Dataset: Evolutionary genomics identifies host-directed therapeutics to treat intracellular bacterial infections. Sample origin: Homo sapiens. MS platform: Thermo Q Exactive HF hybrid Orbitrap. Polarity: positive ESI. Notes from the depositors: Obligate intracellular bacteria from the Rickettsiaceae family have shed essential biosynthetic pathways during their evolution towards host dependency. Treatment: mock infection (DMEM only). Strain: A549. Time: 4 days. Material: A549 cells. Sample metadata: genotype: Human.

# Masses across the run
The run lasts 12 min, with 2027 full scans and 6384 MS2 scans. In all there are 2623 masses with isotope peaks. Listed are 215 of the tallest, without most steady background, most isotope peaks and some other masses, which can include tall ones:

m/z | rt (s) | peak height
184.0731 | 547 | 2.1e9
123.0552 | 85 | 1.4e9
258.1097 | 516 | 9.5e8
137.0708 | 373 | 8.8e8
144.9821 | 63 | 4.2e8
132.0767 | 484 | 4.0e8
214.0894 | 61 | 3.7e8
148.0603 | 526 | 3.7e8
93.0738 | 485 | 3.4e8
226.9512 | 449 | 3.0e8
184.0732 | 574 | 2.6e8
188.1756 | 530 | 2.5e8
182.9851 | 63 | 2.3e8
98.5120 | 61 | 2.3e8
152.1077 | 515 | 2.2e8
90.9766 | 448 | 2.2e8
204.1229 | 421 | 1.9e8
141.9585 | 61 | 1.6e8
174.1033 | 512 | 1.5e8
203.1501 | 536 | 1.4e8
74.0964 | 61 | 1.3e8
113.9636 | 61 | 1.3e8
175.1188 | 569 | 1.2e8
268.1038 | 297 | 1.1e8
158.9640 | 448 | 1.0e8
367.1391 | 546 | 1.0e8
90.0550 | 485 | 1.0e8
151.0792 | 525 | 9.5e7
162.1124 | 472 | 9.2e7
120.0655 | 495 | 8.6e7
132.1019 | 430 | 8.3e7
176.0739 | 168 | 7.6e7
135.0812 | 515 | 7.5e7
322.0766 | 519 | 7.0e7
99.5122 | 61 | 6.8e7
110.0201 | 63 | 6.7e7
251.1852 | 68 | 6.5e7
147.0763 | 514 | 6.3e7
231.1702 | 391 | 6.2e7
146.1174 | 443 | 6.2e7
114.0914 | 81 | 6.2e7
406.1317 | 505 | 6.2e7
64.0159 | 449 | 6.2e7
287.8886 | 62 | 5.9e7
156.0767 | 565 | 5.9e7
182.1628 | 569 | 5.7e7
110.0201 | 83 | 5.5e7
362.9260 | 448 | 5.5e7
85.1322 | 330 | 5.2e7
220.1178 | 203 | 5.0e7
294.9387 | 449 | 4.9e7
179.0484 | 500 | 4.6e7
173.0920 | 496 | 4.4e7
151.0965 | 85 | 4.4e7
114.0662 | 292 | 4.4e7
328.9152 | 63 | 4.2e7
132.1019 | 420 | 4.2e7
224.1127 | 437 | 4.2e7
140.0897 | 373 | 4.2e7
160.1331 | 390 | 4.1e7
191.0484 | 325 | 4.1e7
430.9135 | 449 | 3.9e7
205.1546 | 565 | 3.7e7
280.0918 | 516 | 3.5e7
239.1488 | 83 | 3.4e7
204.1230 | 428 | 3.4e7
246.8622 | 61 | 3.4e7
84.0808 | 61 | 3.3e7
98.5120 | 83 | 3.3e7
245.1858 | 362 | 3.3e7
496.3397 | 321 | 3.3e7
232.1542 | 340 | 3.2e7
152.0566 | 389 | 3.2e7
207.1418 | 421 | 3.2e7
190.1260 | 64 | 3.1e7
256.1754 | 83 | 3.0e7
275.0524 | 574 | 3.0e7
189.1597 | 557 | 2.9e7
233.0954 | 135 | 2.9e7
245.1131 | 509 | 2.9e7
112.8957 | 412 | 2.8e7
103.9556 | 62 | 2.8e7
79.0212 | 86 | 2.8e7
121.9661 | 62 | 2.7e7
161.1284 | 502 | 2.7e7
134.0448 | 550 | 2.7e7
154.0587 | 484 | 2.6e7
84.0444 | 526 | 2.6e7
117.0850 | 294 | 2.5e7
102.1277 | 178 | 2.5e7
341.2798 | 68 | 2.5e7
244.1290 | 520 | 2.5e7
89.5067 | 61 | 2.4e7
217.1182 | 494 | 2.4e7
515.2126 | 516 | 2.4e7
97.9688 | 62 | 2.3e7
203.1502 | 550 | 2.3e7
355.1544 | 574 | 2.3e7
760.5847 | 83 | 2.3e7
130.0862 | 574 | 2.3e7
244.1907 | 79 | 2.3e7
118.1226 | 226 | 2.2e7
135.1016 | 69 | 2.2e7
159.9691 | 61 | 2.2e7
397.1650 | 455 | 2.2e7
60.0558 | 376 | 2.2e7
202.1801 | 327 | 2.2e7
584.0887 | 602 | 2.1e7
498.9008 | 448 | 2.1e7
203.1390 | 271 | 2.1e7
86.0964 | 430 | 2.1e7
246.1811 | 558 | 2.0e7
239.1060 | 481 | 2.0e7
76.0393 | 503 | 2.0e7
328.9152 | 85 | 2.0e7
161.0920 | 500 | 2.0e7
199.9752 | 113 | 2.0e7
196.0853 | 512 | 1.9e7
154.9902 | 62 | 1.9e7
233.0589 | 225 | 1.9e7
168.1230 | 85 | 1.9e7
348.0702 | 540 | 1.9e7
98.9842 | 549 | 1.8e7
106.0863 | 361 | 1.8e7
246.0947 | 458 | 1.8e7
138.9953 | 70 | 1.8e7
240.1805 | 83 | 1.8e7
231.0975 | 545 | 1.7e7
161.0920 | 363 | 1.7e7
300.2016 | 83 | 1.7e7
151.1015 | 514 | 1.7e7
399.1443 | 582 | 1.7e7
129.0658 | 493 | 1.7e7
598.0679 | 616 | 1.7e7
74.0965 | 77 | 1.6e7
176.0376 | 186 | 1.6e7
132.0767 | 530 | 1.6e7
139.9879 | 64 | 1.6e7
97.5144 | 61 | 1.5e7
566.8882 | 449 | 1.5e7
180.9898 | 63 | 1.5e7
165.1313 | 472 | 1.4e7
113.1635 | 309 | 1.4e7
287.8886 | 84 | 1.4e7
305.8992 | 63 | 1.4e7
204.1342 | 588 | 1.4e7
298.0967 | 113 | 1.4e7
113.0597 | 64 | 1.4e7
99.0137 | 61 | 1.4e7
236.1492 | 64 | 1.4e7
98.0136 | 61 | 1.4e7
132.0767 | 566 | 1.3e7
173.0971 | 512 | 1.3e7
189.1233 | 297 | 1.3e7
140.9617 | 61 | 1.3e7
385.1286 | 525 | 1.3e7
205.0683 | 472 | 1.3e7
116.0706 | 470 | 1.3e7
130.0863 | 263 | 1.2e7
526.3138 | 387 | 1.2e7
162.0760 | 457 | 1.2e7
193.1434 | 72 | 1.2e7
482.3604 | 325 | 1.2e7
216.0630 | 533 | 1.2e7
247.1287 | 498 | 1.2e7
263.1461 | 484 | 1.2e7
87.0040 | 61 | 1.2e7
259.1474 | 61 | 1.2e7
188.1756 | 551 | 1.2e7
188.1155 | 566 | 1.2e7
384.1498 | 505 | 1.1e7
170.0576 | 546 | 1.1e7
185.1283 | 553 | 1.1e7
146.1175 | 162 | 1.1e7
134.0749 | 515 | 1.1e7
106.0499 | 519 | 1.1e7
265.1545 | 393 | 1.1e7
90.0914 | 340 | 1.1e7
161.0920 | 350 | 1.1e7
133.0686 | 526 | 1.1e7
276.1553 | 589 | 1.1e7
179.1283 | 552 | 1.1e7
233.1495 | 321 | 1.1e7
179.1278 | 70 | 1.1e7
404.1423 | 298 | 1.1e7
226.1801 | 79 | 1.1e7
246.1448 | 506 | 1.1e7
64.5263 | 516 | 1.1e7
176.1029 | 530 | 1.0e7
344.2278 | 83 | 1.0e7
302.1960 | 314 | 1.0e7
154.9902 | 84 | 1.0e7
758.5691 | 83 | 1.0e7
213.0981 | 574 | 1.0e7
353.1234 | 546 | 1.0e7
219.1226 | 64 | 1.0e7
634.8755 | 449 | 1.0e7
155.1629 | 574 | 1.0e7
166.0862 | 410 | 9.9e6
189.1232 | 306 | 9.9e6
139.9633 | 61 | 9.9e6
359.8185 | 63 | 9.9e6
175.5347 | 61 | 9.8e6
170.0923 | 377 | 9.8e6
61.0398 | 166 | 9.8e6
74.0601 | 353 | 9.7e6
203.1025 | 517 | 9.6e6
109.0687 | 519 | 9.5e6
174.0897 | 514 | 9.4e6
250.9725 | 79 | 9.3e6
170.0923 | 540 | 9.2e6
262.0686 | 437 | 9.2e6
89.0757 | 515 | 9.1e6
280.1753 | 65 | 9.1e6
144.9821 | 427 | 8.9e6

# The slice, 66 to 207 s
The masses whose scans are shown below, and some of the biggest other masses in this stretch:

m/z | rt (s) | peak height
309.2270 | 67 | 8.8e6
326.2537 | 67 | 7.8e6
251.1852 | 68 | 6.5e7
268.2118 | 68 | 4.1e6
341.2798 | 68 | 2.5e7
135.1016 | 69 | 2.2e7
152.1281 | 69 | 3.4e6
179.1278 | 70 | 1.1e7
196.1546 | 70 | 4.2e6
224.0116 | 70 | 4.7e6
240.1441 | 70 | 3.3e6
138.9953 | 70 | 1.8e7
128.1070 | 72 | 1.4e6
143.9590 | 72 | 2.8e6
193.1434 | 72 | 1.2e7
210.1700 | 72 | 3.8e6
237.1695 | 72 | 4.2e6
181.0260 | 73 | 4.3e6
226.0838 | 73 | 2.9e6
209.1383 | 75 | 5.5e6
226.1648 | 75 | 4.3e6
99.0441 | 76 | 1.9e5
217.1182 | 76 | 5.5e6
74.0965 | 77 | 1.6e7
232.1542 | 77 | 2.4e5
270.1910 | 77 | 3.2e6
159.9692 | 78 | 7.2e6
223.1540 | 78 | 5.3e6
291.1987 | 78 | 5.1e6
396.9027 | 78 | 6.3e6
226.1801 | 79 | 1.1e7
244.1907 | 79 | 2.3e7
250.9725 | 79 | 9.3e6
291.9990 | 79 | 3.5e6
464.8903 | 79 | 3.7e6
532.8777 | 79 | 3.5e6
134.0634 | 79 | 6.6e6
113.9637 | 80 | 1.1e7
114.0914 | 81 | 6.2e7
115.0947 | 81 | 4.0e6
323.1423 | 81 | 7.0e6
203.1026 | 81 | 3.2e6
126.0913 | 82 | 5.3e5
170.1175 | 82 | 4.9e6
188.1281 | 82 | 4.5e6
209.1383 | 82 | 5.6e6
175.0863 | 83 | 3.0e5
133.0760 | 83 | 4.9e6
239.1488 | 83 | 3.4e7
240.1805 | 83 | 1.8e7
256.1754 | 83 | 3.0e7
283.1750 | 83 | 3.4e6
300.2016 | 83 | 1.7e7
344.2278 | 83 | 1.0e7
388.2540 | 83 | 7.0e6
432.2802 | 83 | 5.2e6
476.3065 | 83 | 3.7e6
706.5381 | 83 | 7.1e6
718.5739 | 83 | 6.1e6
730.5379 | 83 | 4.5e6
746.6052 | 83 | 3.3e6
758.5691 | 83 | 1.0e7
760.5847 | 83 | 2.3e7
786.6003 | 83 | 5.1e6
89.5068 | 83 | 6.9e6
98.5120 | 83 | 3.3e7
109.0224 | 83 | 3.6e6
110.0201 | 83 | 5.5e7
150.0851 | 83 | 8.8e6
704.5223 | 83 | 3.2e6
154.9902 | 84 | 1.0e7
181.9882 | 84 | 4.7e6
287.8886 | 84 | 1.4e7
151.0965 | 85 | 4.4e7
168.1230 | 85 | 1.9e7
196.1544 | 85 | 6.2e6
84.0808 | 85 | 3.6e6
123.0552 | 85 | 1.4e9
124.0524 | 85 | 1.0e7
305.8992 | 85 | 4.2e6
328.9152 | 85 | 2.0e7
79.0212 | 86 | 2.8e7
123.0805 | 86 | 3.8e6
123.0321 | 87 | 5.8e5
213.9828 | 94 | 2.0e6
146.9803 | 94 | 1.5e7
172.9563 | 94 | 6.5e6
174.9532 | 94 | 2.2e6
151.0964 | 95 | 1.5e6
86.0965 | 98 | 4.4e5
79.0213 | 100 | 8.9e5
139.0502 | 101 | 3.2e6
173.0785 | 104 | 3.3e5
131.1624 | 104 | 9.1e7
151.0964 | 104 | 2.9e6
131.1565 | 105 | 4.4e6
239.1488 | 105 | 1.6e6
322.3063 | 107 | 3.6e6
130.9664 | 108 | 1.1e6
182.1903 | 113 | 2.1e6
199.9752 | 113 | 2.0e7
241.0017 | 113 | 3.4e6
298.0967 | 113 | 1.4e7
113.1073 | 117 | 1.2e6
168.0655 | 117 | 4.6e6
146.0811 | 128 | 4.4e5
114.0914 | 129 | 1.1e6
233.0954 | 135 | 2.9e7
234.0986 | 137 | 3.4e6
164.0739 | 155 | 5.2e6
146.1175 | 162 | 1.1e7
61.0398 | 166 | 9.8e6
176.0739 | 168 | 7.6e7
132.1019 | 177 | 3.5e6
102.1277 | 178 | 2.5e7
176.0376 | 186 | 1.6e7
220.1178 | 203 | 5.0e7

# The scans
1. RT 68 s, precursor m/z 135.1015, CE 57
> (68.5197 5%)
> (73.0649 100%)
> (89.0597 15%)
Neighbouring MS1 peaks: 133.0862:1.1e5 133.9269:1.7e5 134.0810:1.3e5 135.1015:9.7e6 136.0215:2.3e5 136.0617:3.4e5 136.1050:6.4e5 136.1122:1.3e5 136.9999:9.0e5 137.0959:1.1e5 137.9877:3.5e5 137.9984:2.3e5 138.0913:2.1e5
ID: Likely 2-(2-Ethoxyethoxy)ethanol, CCOCCOCCO (C6H14O3, [M+H]+). (p = 0.80). Likely class: Organooxygen compounds.
Peaks:
89.0597: C4H9O2+ (loss of C2H6O)
73.0649: C4H9O+ from *CCOCC
Chance of each structure for C6H14O3 [M+H]+:
2-(2-Ethoxyethoxy)ethanol, CCOCCOCCO 0.80
other 0.20

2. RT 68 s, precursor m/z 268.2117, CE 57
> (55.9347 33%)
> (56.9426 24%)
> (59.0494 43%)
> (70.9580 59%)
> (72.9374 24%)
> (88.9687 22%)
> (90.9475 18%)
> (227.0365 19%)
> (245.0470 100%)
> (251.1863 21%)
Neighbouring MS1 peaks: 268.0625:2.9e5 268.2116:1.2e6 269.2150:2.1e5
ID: The ion is C12H30NO5+. Another ion of the same compound would help confirm this. Some main peaks are unassigned, so the spectrum may be mixed.

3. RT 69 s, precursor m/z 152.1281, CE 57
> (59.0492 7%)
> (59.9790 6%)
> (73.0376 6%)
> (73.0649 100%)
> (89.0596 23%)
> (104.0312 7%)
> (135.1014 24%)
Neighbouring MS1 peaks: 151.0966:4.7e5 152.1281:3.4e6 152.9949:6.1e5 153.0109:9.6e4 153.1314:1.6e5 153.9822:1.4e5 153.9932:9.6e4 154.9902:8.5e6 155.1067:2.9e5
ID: Appears at about the same time as scan 1, and the two masses fit one molecule, C6H14O3, as [M+H]+ there and [M+NH4]+ here. Likely 2-(2-Ethoxyethoxy)ethanol, CCOCCOCCO (C6H14O3, [M+NH4]+). (p = 0.80). Likely class: Organooxygen compounds.
Peaks:
135.1014: C6H15O3+ (loss of NH3)
89.0596: C4H9O2+
73.0649: C4H9O+ from *CCOCC
59.0492: C3H7O+
Chance of each structure for C6H14O3 [M+NH4]+:
2-(2-Ethoxyethoxy)ethanol, CCOCCOCCO 0.80
other 0.20

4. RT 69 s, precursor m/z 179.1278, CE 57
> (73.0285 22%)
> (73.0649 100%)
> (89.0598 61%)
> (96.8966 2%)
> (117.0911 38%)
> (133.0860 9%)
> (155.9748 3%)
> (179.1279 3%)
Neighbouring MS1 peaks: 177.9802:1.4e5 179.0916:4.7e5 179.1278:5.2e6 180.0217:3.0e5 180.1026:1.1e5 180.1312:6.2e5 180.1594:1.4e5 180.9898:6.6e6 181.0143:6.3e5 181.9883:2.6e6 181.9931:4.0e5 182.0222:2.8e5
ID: [M+H]+ of C8H18O4; best candidate, uncertain: 2-[2-(2-Ethoxyethoxy)ethoxy]ethanol, CCOCCOCCOCCO. (p = 0.60).
Peaks:
179.1279: C8H19O4+ precursor
133.0860: C6H13O3+ (loss of C2H6O)
117.0911: C6H13O2+ (loss of C2H6O2)
89.0598: C4H9O2+ (loss of C4H10O2)
73.0649: C4H9O+
73.0285: C3H5O2+
Chance of each structure for C8H18O4 [M+H]+:
2-[2-(2-Ethoxyethoxy)ethoxy]ethanol, CCOCCOCCOCCO 0.60
other 0.40

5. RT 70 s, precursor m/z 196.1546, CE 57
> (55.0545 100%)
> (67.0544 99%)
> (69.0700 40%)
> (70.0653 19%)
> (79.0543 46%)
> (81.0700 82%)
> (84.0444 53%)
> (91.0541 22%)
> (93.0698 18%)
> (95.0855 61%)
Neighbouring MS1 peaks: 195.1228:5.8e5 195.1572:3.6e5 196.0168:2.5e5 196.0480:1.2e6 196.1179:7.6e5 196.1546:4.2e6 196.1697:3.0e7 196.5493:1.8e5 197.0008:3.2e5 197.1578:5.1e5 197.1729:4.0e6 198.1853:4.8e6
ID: Comes out with scan 4, and the two masses fit one molecule, C8H18O4, as [M+H]+ there and [M+NH4]+ here. The ion is then C8H22NO4+.
Peaks:
95.0855: C7H11+
93.0698: C7H9+
91.0541: C7H7+
81.0700: C6H9+
79.0543: C6H7+
69.0700: C5H9+
67.0544: C5H7+
55.0545: C4H7+

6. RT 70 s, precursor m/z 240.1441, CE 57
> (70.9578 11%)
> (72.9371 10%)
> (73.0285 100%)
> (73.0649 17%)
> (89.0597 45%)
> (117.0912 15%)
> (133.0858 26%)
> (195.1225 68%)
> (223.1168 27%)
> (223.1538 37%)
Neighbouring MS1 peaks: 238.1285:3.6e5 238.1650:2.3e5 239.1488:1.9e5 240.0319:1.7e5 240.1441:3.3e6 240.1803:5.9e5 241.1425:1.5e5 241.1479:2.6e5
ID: Likely 2-[2-[2-(2-hydroxyethoxy)ethoxy]ethoxy]ethyl formate, O=COCCOCCOCCOCCO (C9H18O6, [M+NH4]+). (p = 0.71). Likely class: Carboxylic acids and derivatives.
Peaks:
223.1168: C9H19O6+ (loss of NH3)
195.1225: C8H19O5+ (loss of CH3NO)
133.0858: C6H13O3+ from *CCOCCOCCO
117.0912: C6H13O2+
89.0597: C4H9O2+ from *CCOCCO
73.0649: C4H9O+
73.0285: C3H5O2+
Chance of each structure for C9H18O6 [M+NH4]+:
2-[2-[2-(2-hydroxyethoxy)ethoxy]ethoxy]ethyl formate, O=COCCOCCOCCOCCO 0.71
other 0.29

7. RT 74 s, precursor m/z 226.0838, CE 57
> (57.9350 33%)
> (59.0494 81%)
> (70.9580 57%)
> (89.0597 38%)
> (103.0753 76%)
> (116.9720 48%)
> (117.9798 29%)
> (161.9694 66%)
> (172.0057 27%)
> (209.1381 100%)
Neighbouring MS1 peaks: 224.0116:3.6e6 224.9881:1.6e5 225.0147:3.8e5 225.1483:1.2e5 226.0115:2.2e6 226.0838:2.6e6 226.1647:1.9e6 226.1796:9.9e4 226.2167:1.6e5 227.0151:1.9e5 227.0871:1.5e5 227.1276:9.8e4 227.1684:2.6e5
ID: By mass alone: 103.0753 C5H11O2+, 89.0597 C4H9O2+, 59.0494 C3H7O+. Possible markers: 89.0597 (polyethylene glycol unit). The spectrum may be mixed.

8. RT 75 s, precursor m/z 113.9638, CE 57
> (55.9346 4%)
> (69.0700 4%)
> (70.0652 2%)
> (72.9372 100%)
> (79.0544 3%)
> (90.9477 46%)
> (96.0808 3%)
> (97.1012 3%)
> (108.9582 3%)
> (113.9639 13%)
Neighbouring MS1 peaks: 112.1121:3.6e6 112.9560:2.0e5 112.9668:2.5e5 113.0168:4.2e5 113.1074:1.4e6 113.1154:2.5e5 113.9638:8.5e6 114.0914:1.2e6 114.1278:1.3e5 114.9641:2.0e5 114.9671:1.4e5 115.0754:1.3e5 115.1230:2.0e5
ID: Likely iron adduct ion: FeC2H4NO+. (p = 0.97)

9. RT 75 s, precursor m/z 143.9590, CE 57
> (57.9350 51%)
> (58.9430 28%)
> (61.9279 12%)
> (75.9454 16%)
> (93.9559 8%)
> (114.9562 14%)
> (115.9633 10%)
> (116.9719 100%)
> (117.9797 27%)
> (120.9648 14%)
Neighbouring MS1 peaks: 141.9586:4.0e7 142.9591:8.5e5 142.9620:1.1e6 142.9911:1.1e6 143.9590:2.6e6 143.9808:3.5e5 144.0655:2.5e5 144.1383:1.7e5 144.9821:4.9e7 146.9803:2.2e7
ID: Reads as inorganic or metal-containing ion. (p = 0.80)

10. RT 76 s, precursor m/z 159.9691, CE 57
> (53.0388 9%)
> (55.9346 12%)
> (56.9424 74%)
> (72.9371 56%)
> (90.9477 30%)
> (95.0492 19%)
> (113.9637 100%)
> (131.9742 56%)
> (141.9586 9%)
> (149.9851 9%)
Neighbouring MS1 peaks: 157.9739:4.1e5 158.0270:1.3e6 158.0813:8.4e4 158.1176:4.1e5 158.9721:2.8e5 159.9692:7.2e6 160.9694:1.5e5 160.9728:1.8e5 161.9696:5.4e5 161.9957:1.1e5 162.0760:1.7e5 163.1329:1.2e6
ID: Reads as inorganic or metal-containing ion. (p = 0.80)

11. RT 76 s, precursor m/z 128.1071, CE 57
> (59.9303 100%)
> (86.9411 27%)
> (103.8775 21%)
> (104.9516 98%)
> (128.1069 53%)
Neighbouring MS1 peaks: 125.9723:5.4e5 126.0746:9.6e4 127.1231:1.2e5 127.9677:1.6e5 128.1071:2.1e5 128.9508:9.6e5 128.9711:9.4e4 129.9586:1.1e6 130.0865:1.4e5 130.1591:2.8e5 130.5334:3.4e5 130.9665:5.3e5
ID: Best ion formula, uncertain: C7H14NO+. Some main peaks are unassigned, so the spectrum may be mixed.

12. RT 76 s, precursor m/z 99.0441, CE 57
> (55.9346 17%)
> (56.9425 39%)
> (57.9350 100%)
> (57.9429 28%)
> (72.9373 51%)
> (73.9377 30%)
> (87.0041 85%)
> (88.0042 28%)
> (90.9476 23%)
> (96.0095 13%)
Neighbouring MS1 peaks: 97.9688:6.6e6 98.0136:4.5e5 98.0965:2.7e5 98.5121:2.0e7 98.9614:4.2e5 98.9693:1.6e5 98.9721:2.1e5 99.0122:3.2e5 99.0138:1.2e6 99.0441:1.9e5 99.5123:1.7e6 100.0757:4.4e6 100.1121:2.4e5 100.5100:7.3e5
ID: Reads as inorganic or metal-containing ion. (p = 0.80) The spectrum may be mixed.

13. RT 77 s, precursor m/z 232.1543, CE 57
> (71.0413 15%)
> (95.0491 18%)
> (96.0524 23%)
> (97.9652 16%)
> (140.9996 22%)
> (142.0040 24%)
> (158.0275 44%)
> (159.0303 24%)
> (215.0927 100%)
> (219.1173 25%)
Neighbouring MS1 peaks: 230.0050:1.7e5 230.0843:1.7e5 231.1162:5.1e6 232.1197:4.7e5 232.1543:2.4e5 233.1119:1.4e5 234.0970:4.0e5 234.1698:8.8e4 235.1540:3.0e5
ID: Best ion formula, uncertain: C11H22NO4+. A better scan would help confirm this. Some main peaks are unassigned, so the spectrum may be mixed. The spectrum may be mixed.

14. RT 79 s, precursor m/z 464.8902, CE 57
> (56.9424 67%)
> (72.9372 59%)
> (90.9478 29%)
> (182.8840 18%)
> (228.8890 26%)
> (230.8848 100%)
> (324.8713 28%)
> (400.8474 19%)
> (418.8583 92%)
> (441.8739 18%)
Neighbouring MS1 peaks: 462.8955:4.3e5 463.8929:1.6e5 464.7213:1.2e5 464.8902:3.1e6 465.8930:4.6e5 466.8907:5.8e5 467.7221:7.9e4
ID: Reads as inorganic or metal-containing ion. (p = 0.80)

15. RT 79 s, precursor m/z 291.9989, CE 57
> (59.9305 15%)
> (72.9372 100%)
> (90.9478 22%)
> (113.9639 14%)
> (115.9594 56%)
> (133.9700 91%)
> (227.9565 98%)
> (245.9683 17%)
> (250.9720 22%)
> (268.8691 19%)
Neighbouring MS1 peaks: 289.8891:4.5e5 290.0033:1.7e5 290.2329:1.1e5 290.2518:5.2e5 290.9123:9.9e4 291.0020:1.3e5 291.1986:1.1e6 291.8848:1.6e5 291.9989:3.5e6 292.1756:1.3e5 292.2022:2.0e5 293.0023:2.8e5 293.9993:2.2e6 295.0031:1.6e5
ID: Reads as inorganic or metal-containing ion. (p = 0.80)

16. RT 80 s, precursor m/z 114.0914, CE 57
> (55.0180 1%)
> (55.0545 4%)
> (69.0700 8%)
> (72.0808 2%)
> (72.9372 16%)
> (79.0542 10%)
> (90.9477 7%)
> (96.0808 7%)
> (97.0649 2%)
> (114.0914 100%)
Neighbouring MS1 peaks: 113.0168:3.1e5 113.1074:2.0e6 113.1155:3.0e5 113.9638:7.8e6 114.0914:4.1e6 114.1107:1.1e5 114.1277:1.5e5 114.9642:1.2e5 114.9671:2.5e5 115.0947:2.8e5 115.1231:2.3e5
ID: Likely formula C6H11NO ([M+H]+, ion C6H12NO+). (p = 0.77) The spectrum may be mixed.
Peaks:
114.0914: C6H12NO+ precursor
97.0649: C6H9O+ (loss of NH3)
96.0808: C6H10N+ (loss of H2O)
79.0542: C6H7+ (loss of H2O + NH3)
72.0808: C4H10N+ (loss of C2H2O)
69.0700: C5H9+ (loss of CH3NO)
55.0545: C4H7+ (loss of C2H5NO)
55.0180: C3H3O+ (loss of C3H9N)
Chance of each structure:
Caprolactam, OC1=NCCCCC1 as [M+H]+ 0.06
Aminocaproic acid, NCCCCCC(=O)O as [M+H-H2O]+ 0.04
Leucine, CC(C)CC(N)C(=O)O as [M+H-H2O]+ 0.04
3-iminohexan-2-one, CCCC(=N)C(C)=O as [M+H]+ 0.03
other 0.83

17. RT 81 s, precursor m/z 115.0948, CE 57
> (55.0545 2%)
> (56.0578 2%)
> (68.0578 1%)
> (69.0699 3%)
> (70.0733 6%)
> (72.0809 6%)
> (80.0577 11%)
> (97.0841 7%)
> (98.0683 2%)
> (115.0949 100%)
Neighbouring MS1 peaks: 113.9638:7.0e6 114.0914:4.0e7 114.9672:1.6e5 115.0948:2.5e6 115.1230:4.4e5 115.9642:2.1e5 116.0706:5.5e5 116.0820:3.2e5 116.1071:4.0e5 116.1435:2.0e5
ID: The ion is C6H12NO+. What was isolated is the M+1 isotope of that ion.

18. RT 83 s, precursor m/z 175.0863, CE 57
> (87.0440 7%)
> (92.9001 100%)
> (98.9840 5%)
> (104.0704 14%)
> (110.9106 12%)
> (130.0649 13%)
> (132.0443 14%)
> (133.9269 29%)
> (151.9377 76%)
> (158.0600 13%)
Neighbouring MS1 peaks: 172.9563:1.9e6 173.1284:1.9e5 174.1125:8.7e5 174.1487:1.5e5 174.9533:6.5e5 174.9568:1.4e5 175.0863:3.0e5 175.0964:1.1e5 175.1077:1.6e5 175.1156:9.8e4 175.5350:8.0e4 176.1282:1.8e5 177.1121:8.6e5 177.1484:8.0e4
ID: The ion is C10H11N2O+. A better scan would help confirm this. Some main peaks are unassigned, so the spectrum may be mixed. The spectrum may be mixed.

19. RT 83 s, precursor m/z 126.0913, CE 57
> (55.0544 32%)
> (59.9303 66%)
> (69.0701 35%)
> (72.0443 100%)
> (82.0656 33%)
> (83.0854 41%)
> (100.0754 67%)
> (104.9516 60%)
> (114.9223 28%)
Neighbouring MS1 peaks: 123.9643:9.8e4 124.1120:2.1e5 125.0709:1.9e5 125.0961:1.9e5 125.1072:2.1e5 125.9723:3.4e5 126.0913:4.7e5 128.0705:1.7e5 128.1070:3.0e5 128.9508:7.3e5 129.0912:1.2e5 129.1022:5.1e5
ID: Likely formula C7H11NO ([M+H]+, ion C7H12NO+). (p = 0.76).
Peaks:
100.0754: C5H10NO+ (loss of C2H2)
83.0854: C6H11+ (loss of HNCO)
82.0656: C5H8N+ (loss of C2H4O)
72.0443: C3H6NO+ (loss of C4H6)
69.0701: C5H9+ (loss of C2H3NO)
55.0544: C4H7+ (loss of C3H5NO)
Chance of each structure for C7H11NO [M+H]+:
cyclohexyl isocyanate, O=C=NC1CCCCC1 0.41
cyclohexyl cyanate, N#COC1CCCCC1 0.03
other 0.56

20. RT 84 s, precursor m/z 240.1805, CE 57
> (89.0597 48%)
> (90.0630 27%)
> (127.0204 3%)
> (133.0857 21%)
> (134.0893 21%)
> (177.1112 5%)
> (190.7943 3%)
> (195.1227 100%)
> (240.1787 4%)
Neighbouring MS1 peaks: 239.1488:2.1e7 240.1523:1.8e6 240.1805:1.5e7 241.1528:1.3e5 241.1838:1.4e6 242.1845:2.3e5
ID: Likely 3,6,9,12-Tetraoxatetradecan-1-ol, CCOCCOCCOCCOCCO (C10H22O5, [M+NH4]+). (p = 0.72). Likely class: Organooxygen compounds.
Peaks:
240.1787: C10H26NO5+ precursor
195.1227: C8H19O5+ (loss of C2H7N)
177.1112: C8H17O4+
89.0597: C4H9O2+
Chance of each structure for C10H22O5 [M+NH4]+:
3,6,9,12-Tetraoxatetradecan-1-ol, CCOCCOCCOCCOCCO 0.72
other 0.28

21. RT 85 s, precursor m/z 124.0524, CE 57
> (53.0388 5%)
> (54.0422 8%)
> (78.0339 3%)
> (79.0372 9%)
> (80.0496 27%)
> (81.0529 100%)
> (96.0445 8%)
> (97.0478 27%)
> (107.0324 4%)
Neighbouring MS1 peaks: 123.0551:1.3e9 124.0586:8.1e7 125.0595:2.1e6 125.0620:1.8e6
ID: By mass alone: 96.0445 C5H6NO+, 80.0496 C5H6N+. The spectrum may be mixed.

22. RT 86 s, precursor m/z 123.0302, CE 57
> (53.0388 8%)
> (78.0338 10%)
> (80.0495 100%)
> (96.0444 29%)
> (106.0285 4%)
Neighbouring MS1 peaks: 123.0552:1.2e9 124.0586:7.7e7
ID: By mass alone: 78.0338 C5H4N+, 53.0388 C4H5+. The spectrum may be mixed.

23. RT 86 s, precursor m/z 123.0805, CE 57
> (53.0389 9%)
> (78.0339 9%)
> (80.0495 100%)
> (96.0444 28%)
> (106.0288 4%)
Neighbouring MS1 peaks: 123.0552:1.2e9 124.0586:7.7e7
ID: Best ion formula, uncertain: C8H11O+. This spectrum alone may not be enough to confirm it. The spectrum may be mixed.

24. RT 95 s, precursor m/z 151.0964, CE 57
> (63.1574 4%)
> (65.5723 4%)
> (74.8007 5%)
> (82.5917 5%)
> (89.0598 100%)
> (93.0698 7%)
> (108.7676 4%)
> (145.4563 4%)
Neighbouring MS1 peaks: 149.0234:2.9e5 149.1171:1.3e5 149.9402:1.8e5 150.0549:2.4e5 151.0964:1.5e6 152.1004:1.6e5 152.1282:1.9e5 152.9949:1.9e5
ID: Likely Triethylene glycol, OCCOCCOCCO (C6H14O4, [M+H]+). (p = 0.79).
Peaks:
89.0598: C4H9O2+ from *CCOCCO
Chance of each structure for C6H14O4 [M+H]+:
Triethylene glycol, OCCOCCOCCO 0.79
other 0.21

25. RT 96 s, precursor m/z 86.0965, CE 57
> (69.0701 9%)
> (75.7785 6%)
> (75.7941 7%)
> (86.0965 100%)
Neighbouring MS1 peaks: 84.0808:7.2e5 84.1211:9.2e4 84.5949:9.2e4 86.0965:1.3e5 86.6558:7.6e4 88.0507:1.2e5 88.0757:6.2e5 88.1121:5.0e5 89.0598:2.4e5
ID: The ion is C5H12N+. A better scan would help confirm this.

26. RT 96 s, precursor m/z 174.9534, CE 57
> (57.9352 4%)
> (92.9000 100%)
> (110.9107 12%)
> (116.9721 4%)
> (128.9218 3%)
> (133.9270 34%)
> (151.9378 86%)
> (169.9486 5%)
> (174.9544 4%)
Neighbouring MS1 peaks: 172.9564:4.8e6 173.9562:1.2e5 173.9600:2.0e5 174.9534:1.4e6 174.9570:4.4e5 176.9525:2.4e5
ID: Reads as inorganic or metal-containing ion. (p = 0.80)

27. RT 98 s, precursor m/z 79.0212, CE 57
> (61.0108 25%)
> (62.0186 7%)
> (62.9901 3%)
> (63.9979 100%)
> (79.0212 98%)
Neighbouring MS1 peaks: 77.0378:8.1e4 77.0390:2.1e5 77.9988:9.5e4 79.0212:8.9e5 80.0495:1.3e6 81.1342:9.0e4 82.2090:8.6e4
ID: C2H6OS, seen as [M+H]+; assigned to Dimethyl sulfoxide, C[S+](C)[O-]. (p = 0.90).
Peaks:
79.0212: C2H7OS+ precursor
61.0108: C2H5S+ (loss of H2O)
Chance of each structure for C2H6OS [M+H]+:
Dimethyl sulfoxide, C[S+](C)[O-] 0.90
other 0.10

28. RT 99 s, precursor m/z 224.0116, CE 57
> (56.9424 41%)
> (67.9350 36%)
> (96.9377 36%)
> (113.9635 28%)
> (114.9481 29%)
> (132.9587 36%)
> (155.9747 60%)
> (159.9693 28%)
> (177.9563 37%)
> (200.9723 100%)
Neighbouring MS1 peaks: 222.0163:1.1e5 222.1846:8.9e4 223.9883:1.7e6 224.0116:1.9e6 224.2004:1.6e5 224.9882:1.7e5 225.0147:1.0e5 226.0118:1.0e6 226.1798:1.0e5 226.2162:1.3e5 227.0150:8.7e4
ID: Reads as inorganic or metal-containing ion. (p = 0.80)

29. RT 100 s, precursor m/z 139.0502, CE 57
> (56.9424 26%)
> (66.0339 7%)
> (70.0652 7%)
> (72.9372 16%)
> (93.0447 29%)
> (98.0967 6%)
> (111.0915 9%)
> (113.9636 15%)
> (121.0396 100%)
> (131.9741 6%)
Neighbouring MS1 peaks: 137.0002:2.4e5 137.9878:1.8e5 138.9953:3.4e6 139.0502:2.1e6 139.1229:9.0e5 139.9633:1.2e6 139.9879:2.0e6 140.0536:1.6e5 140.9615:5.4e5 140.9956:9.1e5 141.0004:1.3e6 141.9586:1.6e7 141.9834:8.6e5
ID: Likely formula C6H6N2O2 ([M+H]+, ion C6H7N2O2+). A better scan would help confirm this. (p = 0.85) The spectrum may be mixed.
Peaks:
121.0396: C6H5N2O+ (loss of H2O)
93.0447: C5H5N2+ (loss of CH2O2)
66.0339: C4H4N+ (loss of C2H3NO2)
Chance of each structure for C6H6N2O2 [M+H]+:
Urocanic acid, O=C(O)C=Cc1cnc[nH]1 0.15
2-aminonicotinic acid, Nc1ncccc1C(=O)O 0.04
other 0.81

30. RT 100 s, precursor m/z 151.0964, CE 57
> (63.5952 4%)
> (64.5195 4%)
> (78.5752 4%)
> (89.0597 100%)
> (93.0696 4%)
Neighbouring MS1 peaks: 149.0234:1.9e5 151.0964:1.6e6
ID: Likely Triethylene glycol, OCCOCCOCCO (C6H14O4, [M+H]+). (p = 0.79). Likely class: Organooxygen compounds.
Peaks:
89.0597: C4H9O2+ from *CCOCCO
Chance of each structure for C6H14O4 [M+H]+:
Triethylene glycol, OCCOCCOCCO 0.79
other 0.21

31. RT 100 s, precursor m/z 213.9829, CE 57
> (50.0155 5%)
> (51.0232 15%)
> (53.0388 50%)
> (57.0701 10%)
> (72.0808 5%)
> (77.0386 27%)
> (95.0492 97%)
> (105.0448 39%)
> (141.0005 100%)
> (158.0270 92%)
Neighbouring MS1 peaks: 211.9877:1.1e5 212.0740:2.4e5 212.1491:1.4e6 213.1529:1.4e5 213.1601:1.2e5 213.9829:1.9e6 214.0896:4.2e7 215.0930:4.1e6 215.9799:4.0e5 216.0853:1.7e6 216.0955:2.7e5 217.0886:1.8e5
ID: No confident match or formula. The spectrum may be mixed.

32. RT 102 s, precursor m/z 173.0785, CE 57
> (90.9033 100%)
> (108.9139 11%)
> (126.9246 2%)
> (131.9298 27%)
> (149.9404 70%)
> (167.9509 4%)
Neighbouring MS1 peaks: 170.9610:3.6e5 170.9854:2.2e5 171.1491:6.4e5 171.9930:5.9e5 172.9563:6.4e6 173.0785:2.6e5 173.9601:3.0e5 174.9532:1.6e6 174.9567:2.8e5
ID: Elutes with scan 30, and together they fit one molecule, C6H14O4, as [M+H]+ there and [M+Na]+ here. The ion is then C6H14NaO4+.

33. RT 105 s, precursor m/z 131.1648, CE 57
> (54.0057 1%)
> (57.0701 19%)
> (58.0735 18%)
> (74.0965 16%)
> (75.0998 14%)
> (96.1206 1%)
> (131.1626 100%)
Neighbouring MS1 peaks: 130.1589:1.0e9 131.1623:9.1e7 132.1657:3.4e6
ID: No confident match or formula.

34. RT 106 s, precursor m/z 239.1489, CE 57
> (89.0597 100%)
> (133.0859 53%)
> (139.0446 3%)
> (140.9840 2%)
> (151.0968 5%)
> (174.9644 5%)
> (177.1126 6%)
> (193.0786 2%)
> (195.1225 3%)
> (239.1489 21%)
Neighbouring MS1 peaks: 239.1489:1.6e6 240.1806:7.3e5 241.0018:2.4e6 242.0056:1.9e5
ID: Likely pentaethylene glycol, OCCOCCOCCOCCOCCO (C10H22O6, [M+H]+). (p = 0.90). Likely class: Organooxygen compounds.
Peaks:
239.1489: C10H23O6+ precursor
177.1126: C8H17O4+ from *CCOCCOCCOCCO
151.0968: C6H15O4+ from *OCCOCCOCCO
133.0859: C6H13O3+ from *CCOCCOCCO
89.0597: C4H9O2+ from *CCOCCO
Chance of each structure for C10H22O6 [M+H]+:
pentaethylene glycol, OCCOCCOCCOCCOCCO 0.90
other 0.10

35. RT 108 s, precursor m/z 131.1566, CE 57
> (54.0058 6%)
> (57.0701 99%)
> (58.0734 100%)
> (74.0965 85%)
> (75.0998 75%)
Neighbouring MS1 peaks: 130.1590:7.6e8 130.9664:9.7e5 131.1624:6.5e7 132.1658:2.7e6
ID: Unassigned. The spectrum may be mixed.

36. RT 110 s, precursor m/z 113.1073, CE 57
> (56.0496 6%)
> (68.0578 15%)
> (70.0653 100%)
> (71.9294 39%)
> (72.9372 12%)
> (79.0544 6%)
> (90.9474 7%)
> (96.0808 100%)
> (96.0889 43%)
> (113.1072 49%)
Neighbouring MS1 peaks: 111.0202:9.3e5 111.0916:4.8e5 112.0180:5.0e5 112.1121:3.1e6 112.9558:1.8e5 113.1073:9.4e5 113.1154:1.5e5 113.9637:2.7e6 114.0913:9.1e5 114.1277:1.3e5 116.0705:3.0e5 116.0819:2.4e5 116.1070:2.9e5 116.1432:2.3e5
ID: Likely formula C6H12N2 ([M+H]+, ion C6H13N2+). (p = 0.89).
Peaks:
113.1072: C6H13N2+ precursor
96.0808: C6H10N+ (loss of NH3)
70.0653: C4H8N+ (loss of C2H5N)
56.0496: C3H6N+ (loss of C3H7N)
Chance of each structure for C6H12N2 [M+H]+:
2,4-dimethyl-1,2,3,4-tetrahydropyrimidine, CC1C=CNC(C)N1 0.06
1-methylpiperidin-4-imine, CN1CCC(=N)CC1 0.04
other 0.90

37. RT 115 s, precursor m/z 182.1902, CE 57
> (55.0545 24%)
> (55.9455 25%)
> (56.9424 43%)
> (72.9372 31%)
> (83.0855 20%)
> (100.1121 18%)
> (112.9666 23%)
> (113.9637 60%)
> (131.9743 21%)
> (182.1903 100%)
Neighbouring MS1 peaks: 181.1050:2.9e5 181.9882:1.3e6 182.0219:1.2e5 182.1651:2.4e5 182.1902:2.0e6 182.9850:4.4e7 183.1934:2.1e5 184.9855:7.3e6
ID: The ion is C12H24N+. Some main peaks are unassigned, so the spectrum may be mixed.

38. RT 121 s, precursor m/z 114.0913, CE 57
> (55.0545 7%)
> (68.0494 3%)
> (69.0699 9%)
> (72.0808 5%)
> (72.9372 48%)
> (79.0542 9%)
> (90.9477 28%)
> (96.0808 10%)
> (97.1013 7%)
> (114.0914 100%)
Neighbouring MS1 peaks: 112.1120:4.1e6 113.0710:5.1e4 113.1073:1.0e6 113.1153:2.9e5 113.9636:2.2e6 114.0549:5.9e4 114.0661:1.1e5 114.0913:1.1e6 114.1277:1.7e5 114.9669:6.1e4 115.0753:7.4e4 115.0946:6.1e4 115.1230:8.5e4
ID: Likely formula C6H11NO ([M+H]+, ion C6H12NO+). The spectrum may be mixed.

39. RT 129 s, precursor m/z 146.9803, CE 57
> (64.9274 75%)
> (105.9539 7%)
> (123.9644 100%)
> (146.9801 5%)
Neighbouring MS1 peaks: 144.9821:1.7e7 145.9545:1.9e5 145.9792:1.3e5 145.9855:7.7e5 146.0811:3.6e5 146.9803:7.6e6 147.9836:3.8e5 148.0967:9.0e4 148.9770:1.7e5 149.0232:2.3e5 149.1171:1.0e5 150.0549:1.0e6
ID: Reads as inorganic or metal-containing ion. (p = 0.80)

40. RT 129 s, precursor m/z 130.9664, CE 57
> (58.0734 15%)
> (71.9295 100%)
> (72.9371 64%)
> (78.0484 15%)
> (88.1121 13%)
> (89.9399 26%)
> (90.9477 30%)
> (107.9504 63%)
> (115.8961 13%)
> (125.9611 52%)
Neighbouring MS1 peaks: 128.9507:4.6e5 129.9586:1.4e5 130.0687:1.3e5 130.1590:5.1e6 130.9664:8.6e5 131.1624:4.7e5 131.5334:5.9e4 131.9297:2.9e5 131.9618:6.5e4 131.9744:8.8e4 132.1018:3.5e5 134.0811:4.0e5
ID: Reads as inorganic or metal-containing ion. (p = 0.80)

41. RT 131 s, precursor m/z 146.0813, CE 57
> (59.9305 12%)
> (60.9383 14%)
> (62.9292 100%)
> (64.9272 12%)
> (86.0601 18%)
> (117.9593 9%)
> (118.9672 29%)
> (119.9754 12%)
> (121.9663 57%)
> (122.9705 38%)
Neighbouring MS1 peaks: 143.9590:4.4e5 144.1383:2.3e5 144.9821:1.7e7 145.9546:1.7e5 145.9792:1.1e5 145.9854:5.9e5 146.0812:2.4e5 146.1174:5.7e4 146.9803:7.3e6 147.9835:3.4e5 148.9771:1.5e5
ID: Best ion formula, uncertain: C6H12NO3+. A better scan would help confirm this. Some main peaks are unassigned, so the spectrum may be mixed. The spectrum may be mixed.

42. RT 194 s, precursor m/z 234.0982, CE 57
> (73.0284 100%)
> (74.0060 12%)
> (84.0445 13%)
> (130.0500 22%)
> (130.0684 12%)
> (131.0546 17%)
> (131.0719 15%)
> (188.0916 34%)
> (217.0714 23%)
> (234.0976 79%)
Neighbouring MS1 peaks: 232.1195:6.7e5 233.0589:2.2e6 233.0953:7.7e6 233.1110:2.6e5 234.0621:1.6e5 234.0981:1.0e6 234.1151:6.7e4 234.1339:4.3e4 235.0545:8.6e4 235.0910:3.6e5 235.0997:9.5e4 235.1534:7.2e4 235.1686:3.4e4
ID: Best ion formula, uncertain: C9H17N2O3S+. What was isolated is the M+1 isotope of that ion. (p = 0.69)

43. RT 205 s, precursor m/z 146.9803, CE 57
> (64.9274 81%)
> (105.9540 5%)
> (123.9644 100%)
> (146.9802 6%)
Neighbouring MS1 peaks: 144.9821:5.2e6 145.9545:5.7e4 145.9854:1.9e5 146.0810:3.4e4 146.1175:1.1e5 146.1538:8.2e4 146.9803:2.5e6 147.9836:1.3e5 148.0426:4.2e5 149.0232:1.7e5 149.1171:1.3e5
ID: Reads as inorganic or metal-containing ion. (p = 0.80)

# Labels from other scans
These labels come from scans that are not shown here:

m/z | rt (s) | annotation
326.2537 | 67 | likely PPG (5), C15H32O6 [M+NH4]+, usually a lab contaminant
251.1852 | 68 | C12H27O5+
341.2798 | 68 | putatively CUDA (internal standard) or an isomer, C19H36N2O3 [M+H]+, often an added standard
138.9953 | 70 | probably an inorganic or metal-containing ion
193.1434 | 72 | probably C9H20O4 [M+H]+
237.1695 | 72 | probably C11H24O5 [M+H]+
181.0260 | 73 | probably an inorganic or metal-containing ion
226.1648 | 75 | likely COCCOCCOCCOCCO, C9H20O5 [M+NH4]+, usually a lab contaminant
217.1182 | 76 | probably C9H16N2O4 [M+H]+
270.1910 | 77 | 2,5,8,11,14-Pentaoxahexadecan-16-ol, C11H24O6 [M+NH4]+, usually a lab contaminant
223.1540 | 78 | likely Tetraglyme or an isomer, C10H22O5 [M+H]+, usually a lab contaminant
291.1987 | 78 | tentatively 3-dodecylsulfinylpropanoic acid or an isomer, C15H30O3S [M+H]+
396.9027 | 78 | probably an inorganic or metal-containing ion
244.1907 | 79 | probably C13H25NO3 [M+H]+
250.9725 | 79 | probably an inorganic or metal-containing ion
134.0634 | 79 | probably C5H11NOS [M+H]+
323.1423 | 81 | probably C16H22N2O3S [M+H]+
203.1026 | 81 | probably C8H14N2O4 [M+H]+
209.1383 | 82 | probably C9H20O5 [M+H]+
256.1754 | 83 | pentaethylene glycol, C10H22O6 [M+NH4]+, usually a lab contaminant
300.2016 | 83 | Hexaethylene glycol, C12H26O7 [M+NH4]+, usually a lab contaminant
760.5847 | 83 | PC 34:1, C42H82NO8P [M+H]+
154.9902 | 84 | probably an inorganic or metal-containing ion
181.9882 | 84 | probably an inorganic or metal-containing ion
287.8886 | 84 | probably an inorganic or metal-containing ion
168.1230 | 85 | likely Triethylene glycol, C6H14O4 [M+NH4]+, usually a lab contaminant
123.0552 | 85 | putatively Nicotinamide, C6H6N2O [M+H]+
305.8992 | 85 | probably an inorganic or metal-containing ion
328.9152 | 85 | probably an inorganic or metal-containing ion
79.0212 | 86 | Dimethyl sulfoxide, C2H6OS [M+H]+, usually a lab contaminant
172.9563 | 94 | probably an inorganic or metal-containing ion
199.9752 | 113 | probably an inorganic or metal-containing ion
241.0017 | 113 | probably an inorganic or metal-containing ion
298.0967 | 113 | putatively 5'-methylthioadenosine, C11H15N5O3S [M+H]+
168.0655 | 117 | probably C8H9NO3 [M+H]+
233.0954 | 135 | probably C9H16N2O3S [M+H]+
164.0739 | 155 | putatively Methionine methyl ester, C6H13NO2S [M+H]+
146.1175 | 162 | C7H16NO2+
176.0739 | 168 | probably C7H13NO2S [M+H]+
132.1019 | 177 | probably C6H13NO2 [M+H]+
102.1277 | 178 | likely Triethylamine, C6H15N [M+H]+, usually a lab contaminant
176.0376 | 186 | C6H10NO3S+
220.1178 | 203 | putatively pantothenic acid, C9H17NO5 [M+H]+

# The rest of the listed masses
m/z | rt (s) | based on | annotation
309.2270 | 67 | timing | probably [M+H]+ of the molecule that gives 326.2537 (likely PPG (5)), usually a lab contaminant
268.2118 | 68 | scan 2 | probably C12H30NO5+ (the spectrum may be mixed)
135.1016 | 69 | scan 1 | likely 2-(2-Ethoxyethoxy)ethanol, C6H14O3 [M+H]+, usually a lab contaminant
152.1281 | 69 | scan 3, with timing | probably [M+NH4]+ of the molecule that gives 135.1016 (likely 2-(2-Ethoxyethoxy)ethanol), usually a lab contaminant
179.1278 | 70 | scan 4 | tentatively 2-[2-(2-Ethoxyethoxy)ethoxy]ethanol, C8H18O4 [M+H]+, usually a lab contaminant
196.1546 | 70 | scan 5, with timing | probably [M+NH4]+ of the molecule that gives 179.1278 (tentatively 2-[2-(2-Ethoxyethoxy)ethoxy]ethanol), usually a lab contaminant
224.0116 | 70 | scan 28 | probably an inorganic or metal-containing ion
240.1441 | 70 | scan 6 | likely 2-[2-[2-(2-hydroxyethoxy)ethoxy]ethoxy]ethyl formate, C9H18O6 [M+NH4]+, usually a lab contaminant
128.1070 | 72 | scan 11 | tentatively C7H14NO+ (the spectrum may be mixed)
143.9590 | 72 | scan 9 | probably an inorganic or metal-containing ion
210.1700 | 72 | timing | probably [M+NH4]+ of the molecule that gives 193.1434 (C9H20O4)
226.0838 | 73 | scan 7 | unknown
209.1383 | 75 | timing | probably [M+H]+ of the molecule that gives 226.1648 (likely COCCOCCOCCOCCO), usually a lab contaminant
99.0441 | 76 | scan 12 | probably an inorganic or metal-containing ion
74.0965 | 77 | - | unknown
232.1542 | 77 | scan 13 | tentatively C11H22NO4+ (the spectrum may be mixed)
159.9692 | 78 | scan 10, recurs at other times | probably an inorganic or metal-containing ion (perhaps background, or a peak's tail)
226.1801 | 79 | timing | probably [M+H-H2O]+ of the molecule that gives 244.1907 (C13H25NO3)
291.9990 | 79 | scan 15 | probably an inorganic or metal-containing ion
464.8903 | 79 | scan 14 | probably an inorganic or metal-containing ion
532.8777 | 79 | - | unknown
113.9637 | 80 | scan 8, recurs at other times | probably an iron adduct ion (perhaps background, or a peak's tail)
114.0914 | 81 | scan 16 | probably C6H11NO [M+H]+ (the spectrum may be mixed)
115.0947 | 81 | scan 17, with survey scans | probably an isotope peak of 114.0914
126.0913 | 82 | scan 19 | probably C7H11NO [M+H]+
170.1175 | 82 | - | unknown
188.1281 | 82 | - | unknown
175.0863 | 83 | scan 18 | probably C10H11N2O+ (the spectrum may be mixed)
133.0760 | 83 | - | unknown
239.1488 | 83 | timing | probably [M+H]+ of the molecule that gives 256.1754 (pentaethylene glycol), usually a lab contaminant
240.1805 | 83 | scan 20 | likely 3,6,9,12-Tetraoxatetradecan-1-ol, C10H22O5 [M+NH4]+, usually a lab contaminant
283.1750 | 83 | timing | probably [M+H]+ of the molecule that gives 300.2016 (Hexaethylene glycol), usually a lab contaminant
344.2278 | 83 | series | likely an ethoxylated polymer, in a series with steps of C2H4O
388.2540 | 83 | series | likely an ethoxylated polymer, in a series with steps of C2H4O
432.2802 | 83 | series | likely an ethoxylated polymer, in a series with steps of C2H4O
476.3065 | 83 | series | likely an ethoxylated polymer, in a series with steps of C2H4O
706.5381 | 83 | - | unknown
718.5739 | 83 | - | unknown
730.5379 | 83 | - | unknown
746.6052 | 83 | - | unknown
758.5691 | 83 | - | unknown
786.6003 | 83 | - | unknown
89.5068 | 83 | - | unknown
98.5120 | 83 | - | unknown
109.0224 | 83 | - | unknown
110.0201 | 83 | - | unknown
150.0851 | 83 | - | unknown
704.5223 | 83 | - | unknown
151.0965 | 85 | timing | probably [M+H]+ of the molecule that gives 168.1230 (likely Triethylene glycol), usually a lab contaminant
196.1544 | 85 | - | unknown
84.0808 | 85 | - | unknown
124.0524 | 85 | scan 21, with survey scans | probably an isotope peak of 123.0552
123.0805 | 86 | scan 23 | tentatively C8H11O+ (the spectrum may be mixed)
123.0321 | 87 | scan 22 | unknown
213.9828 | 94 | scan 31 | unknown
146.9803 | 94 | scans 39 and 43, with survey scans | probably an isotope peak of 144.9821
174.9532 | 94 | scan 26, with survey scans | probably an isotope peak of 172.9563
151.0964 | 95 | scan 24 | likely Triethylene glycol, C6H14O4 [M+H]+, usually a lab contaminant
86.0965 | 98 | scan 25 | probably C5H12N+
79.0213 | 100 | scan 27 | Dimethyl sulfoxide, C2H6OS [M+H]+, usually a lab contaminant
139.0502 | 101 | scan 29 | probably C6H6N2O2 [M+H]+ (the spectrum may be mixed)
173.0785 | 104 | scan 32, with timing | probably [M+Na]+ of the molecule that gives 151.0964 (likely Triethylene glycol), usually a lab contaminant
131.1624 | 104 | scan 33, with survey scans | probably an isotope peak of 130.1589
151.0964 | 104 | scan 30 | likely Triethylene glycol, C6H14O4 [M+H]+, usually a lab contaminant
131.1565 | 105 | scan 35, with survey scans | probably an isotope peak of 130.1589
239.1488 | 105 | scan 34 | likely pentaethylene glycol, C10H22O6 [M+H]+, usually a lab contaminant
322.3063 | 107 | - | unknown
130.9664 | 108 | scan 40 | probably an inorganic or metal-containing ion
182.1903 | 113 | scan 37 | probably C12H24N+ (the spectrum may be mixed)
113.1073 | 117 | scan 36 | probably C6H12N2 [M+H]+
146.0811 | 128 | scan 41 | tentatively C6H12NO3+ (the spectrum may be mixed)
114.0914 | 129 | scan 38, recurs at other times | probably C6H11NO [M+H]+ (the spectrum may be mixed) (perhaps background, or a peak's tail)
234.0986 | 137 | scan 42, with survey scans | probably an isotope peak of 233.0954
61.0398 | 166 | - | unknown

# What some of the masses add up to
- At 67 s, 2 masses probably come from one molecule, likely PPG (5) (C15H32O6), usually a lab contaminant: 326.2537 [M+NH4]+ and 309.2270 [M+H]+.
- At 69 s, 2 masses probably come from one molecule, likely 2-(2-Ethoxyethoxy)ethanol (C6H14O3), usually a lab contaminant: 135.1016 [M+H]+ and 152.1281 [M+NH4]+.
- At 70 s, 2 masses probably come from one molecule, tentatively 2-[2-(2-Ethoxyethoxy)ethoxy]ethanol (C8H18O4), usually a lab contaminant: 179.1278 [M+H]+ and 196.1546 [M+NH4]+.
- At 72 s, 2 masses probably come from one molecule, C9H20O4: 193.1434 [M+H]+ and 210.1700 [M+NH4]+.
- At 75 s, 2 masses probably come from one molecule, likely COCCOCCOCCOCCO (C9H20O5), usually a lab contaminant: 226.1648 [M+NH4]+ and 209.1383 [M+H]+.
- At 79 s, 2 masses probably come from one molecule, C13H25NO3: 244.1907 [M+H]+ and 226.1801 [M+H-H2O]+.
- At 83 s, 2 masses probably come from one molecule, pentaethylene glycol (C10H22O6), usually a lab contaminant: 256.1754 [M+NH4]+ and 239.1488 [M+H]+.
- At 83 s, 2 masses probably come from one molecule, Hexaethylene glycol (C12H26O7), usually a lab contaminant: 300.2016 [M+NH4]+ and 283.1750 [M+H]+.
- At 85 s, 2 masses probably come from one molecule, likely Triethylene glycol (C6H14O4), usually a lab contaminant: 168.1230 [M+NH4]+ and 151.0965 [M+H]+.
- At 104 s, 2 masses probably come from one molecule, likely Triethylene glycol (C6H14O4), usually a lab contaminant: 151.0964 [M+H]+ and 173.0785 [M+Na]+.